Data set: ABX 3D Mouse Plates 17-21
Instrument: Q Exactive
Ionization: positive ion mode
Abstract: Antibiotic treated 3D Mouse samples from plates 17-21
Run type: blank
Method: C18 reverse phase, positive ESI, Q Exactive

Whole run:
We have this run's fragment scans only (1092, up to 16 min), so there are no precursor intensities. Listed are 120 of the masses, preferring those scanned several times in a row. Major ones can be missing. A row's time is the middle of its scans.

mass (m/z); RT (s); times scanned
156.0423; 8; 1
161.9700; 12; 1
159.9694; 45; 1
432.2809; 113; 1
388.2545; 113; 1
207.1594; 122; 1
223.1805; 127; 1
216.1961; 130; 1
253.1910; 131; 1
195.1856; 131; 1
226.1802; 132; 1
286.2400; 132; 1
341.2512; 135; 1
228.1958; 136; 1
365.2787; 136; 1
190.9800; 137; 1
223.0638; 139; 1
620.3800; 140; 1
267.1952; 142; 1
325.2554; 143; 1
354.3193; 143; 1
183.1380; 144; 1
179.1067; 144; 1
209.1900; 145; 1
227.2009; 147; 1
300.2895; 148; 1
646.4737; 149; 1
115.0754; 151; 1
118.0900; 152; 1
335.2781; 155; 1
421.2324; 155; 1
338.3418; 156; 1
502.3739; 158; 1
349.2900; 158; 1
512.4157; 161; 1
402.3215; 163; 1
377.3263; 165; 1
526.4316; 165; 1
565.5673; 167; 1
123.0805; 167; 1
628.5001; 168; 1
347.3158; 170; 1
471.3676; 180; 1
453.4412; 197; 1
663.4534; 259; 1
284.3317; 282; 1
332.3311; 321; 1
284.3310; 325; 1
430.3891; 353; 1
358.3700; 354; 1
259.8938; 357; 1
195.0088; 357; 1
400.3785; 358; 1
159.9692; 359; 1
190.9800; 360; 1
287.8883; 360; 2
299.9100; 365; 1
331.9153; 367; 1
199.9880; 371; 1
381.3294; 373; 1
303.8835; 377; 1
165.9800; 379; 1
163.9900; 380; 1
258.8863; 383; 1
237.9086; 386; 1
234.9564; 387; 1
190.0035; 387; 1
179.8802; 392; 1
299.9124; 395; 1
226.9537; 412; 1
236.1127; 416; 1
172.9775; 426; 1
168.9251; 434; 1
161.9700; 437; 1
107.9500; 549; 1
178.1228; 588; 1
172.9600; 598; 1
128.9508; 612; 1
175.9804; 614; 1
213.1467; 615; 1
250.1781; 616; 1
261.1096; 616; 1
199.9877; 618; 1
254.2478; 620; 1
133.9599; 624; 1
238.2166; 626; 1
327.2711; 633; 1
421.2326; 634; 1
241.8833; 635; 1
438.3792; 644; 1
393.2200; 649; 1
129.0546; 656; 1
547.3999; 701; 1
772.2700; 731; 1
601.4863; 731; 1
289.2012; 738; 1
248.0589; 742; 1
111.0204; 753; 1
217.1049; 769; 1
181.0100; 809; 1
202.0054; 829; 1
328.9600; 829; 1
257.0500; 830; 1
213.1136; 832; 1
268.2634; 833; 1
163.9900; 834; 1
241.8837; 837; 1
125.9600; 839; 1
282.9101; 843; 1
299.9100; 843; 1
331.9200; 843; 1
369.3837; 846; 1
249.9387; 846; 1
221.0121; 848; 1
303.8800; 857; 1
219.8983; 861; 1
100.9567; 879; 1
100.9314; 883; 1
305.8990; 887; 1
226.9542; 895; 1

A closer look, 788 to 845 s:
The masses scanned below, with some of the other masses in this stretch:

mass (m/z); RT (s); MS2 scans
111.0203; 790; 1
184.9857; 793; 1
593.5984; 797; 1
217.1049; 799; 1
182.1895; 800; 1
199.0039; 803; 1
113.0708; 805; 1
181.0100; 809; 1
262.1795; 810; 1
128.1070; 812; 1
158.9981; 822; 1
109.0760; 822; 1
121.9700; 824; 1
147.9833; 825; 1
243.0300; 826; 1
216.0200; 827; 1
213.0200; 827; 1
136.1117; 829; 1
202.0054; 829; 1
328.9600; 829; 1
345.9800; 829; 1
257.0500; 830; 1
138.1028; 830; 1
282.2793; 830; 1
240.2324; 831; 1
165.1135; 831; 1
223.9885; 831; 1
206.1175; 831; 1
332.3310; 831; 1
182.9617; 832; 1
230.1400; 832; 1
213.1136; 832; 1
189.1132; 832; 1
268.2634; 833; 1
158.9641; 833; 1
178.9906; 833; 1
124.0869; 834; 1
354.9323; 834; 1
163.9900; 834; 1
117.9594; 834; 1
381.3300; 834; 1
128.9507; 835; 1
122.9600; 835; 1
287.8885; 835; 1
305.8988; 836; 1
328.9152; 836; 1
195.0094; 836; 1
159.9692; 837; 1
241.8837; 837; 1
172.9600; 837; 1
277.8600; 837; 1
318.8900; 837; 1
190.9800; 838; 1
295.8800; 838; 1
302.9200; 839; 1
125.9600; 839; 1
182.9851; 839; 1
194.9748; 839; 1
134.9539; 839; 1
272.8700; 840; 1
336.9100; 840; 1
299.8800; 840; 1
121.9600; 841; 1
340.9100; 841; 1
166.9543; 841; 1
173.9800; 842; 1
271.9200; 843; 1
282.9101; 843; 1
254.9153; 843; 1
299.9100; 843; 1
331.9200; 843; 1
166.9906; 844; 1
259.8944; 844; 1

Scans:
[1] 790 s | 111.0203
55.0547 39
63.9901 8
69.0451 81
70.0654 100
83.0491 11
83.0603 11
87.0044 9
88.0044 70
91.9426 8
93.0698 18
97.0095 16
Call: No confident formula. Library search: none.

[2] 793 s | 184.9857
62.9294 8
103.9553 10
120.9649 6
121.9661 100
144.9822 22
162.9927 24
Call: Likely inorganic or metal-containing ion.

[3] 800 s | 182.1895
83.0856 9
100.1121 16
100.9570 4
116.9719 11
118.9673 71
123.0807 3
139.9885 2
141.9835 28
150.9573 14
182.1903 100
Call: Composition C12H24N+; not identified further. Much of the strong signal is not assigned to this ion.

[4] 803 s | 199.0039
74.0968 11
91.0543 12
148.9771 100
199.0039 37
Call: Likely inorganic or metal-containing ion.

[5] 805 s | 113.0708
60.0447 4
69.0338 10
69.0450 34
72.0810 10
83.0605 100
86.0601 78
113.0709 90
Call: Losses from the precursor: HCN to 86.0601, CH2O to 83.0605. Likely formula C5H8N2O ([M+H]+, ion C5H9N2O+).

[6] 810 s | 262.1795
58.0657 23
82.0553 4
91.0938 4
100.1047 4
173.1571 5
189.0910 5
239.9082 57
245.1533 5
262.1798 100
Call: Tentative composition C16H24NO2+.

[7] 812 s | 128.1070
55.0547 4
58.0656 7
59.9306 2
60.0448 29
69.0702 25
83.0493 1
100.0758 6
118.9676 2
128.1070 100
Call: Composition C7H14NO+; not identified further.
Candidates for C7H13NO [M+H]+, with the chance of each:
N-cyclopentylacetamide, CC(=O)NC1CCCC1 (0.09)
2,4,4-trimethyl-5,6-dihydro-1,3-oxazine, CC1=NC(C)(C)CCO1 (0.04)
other (0.87)

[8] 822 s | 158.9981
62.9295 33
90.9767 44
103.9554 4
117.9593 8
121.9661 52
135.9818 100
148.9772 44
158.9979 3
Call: Likely inorganic or metal-containing ion.

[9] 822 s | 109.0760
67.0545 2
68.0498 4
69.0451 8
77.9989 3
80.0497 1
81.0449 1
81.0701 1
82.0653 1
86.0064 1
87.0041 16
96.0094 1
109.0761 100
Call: Likely formula C6H8N2 ([M+H]+, ion C6H9N2+).

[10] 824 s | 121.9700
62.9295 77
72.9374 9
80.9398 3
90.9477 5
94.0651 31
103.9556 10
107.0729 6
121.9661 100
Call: Likely inorganic or metal-containing ion.

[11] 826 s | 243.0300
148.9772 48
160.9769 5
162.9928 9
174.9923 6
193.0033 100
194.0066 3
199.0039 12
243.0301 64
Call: Likely metal adduct ion.

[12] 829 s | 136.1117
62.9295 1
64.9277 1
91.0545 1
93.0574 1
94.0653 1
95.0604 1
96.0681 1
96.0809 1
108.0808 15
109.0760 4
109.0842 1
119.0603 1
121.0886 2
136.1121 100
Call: Composition C9H14N+; not identified further.

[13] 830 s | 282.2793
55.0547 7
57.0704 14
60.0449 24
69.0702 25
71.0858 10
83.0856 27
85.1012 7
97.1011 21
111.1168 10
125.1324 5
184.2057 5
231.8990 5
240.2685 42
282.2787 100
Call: Composition C18H36NO+; not identified further.
Candidates, with the chance of each:
N-[(E)-hexadec-2-enyl]acetamide, CCCCCCCCCCCCCC=CCNC(C)=O as [M+H]+ (0.30)
N-[(2S,3R)-3-hydroxyhexadecan-2-yl]acetamide, CCCCCCCCCCCCCC(O)C(C)NC(C)=O as [M+H-H2O]+ (0.08)
other (0.62)

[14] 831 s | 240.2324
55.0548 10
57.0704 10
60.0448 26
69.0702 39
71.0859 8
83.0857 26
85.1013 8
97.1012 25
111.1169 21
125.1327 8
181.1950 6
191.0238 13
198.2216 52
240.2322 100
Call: Composition C15H30NO+; not identified further.

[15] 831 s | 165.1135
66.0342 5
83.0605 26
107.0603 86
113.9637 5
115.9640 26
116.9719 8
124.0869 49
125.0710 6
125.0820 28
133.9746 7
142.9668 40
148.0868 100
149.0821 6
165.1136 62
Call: Composition C8H13N4+; not identified further.

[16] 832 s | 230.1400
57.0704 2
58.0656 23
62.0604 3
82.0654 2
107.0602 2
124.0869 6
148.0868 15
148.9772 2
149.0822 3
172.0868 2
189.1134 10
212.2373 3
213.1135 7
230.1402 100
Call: Composition C12H16N5+; not identified further. Class: Diazines.

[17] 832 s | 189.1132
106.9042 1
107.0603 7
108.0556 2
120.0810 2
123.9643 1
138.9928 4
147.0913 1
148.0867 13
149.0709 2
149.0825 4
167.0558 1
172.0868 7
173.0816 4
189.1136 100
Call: Composition C10H13N4+; not identified further. Possibly formed in the source.

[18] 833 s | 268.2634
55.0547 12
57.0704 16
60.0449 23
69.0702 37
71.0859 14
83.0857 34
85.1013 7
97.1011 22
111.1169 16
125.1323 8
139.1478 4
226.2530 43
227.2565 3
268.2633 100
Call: Tentative composition C17H34NO+.

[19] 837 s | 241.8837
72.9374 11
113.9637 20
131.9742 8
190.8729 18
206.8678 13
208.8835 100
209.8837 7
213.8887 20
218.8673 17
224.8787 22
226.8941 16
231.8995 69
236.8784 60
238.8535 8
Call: Likely inorganic or metal-containing ion.

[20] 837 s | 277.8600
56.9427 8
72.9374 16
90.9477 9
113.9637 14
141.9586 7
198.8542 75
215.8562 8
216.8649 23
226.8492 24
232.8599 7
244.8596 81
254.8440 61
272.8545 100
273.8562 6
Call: Likely inorganic or metal-containing ion.

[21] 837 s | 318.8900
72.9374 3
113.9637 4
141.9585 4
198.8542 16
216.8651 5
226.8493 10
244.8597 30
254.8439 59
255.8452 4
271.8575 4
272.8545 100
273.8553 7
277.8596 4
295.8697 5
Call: Likely inorganic or metal-containing ion.

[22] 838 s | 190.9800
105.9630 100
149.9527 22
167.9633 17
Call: Likely inorganic or metal-containing ion.

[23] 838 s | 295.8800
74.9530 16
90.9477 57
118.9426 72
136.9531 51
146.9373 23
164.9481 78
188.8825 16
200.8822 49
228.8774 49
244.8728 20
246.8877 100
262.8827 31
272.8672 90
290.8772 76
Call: Likely inorganic or metal-containing ion.

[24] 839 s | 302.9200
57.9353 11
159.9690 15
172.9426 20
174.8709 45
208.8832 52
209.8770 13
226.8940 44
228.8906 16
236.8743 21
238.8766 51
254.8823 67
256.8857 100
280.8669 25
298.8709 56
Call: Likely inorganic or metal-containing ion.

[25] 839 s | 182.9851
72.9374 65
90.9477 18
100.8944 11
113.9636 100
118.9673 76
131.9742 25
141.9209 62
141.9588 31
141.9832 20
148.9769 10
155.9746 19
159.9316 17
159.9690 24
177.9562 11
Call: Likely inorganic or metal-containing ion.

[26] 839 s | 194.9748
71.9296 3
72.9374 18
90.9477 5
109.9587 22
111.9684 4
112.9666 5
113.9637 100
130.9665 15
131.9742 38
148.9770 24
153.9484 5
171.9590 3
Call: Likely inorganic or metal-containing ion.

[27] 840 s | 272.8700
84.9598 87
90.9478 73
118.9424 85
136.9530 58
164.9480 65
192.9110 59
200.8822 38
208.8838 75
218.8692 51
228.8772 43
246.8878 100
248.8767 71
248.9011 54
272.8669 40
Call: Likely inorganic or metal-containing ion.

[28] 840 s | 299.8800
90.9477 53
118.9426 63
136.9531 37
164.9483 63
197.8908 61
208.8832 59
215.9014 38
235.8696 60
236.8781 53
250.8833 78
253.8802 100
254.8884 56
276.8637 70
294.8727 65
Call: Likely inorganic or metal-containing ion.

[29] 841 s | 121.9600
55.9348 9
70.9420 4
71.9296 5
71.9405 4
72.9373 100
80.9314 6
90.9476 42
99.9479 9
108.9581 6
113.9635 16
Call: Likely inorganic or metal-containing ion.

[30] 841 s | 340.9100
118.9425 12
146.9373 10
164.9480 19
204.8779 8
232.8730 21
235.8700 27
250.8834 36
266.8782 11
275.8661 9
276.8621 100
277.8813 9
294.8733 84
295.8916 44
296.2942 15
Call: Likely inorganic or metal-containing ion.

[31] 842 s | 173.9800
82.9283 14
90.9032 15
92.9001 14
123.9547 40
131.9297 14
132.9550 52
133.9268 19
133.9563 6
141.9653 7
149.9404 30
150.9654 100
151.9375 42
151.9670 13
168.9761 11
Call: Likely inorganic or metal-containing ion.

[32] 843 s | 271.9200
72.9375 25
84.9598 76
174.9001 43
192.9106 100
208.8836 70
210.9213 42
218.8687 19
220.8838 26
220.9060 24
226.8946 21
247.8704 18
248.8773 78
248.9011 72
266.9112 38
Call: Likely inorganic or metal-containing ion.

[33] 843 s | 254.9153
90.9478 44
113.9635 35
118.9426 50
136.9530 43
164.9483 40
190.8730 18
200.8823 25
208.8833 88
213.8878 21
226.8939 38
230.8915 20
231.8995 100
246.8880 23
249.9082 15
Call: Likely inorganic or metal-containing ion.

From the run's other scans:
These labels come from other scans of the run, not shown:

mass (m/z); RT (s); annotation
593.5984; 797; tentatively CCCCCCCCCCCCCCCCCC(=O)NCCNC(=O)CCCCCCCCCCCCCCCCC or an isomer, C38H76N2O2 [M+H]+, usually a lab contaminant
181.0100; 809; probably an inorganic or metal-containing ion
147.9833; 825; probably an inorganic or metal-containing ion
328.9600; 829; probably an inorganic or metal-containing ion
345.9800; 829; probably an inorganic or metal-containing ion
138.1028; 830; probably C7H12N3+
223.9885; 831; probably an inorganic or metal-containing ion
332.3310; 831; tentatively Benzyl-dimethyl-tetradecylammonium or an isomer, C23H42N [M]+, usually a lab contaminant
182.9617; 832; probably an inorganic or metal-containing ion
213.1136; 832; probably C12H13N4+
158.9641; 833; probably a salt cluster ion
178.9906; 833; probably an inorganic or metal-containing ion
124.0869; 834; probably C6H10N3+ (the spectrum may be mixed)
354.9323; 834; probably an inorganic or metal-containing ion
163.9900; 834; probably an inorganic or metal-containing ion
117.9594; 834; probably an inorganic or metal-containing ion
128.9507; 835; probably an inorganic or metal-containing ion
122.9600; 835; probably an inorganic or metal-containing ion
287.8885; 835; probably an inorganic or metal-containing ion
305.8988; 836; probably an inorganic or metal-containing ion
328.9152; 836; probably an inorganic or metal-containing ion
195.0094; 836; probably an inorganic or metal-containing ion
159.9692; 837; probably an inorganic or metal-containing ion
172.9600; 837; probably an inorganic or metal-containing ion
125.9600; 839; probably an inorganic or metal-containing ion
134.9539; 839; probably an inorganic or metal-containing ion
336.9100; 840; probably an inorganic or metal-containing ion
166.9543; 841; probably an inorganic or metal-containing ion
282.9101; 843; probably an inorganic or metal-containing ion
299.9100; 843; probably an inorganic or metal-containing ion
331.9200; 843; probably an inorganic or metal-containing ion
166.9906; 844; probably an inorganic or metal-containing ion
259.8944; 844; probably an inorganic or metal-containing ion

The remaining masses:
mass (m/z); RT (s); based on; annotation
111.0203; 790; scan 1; unlabelled
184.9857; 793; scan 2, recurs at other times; probably an inorganic or metal-containing ion (perhaps background, or a peak's tail)
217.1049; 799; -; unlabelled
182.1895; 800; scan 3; probably C12H24N+ (the spectrum may be mixed)
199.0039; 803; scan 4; probably an inorganic or metal-containing ion
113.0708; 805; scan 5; probably C5H8N2O [M+H]+
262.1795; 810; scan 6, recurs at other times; tentatively C16H24NO2+ (perhaps background, or a peak's tail)
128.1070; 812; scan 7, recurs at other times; C7H14NO+ (perhaps background, or a peak's tail)
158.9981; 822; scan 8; probably an inorganic or metal-containing ion
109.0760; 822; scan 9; probably C6H8N2 [M+H]+
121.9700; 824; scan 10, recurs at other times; probably an inorganic or metal-containing ion (perhaps background, or a peak's tail)
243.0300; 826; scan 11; probably a metal adduct ion
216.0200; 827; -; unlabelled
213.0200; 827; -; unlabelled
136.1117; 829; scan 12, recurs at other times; C9H14N+ (perhaps background, or a peak's tail)
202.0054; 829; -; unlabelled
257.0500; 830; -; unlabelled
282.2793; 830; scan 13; C18H36NO+
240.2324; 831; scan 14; C15H30NO+
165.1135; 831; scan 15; C8H13N4+
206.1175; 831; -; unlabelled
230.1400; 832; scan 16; C12H16N5+
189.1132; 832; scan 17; C10H13N4+
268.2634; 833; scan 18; tentatively C17H34NO+
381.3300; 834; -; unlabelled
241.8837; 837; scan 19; probably an inorganic or metal-containing ion
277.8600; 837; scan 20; probably an inorganic or metal-containing ion
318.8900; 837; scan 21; probably an inorganic or metal-containing ion
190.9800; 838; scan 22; probably an inorganic or metal-containing ion
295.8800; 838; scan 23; probably an inorganic or metal-containing ion
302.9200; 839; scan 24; probably an inorganic or metal-containing ion
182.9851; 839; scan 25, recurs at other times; probably an inorganic or metal-containing ion (perhaps background, or a peak's tail)
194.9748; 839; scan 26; probably an inorganic or metal-containing ion
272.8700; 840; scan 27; probably an inorganic or metal-containing ion
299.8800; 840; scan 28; probably an inorganic or metal-containing ion
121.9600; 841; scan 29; probably an inorganic or metal-containing ion
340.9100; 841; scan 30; probably an inorganic or metal-containing ion
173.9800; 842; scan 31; probably an inorganic or metal-containing ion
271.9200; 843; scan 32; probably an inorganic or metal-containing ion
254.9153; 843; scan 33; probably an inorganic or metal-containing ion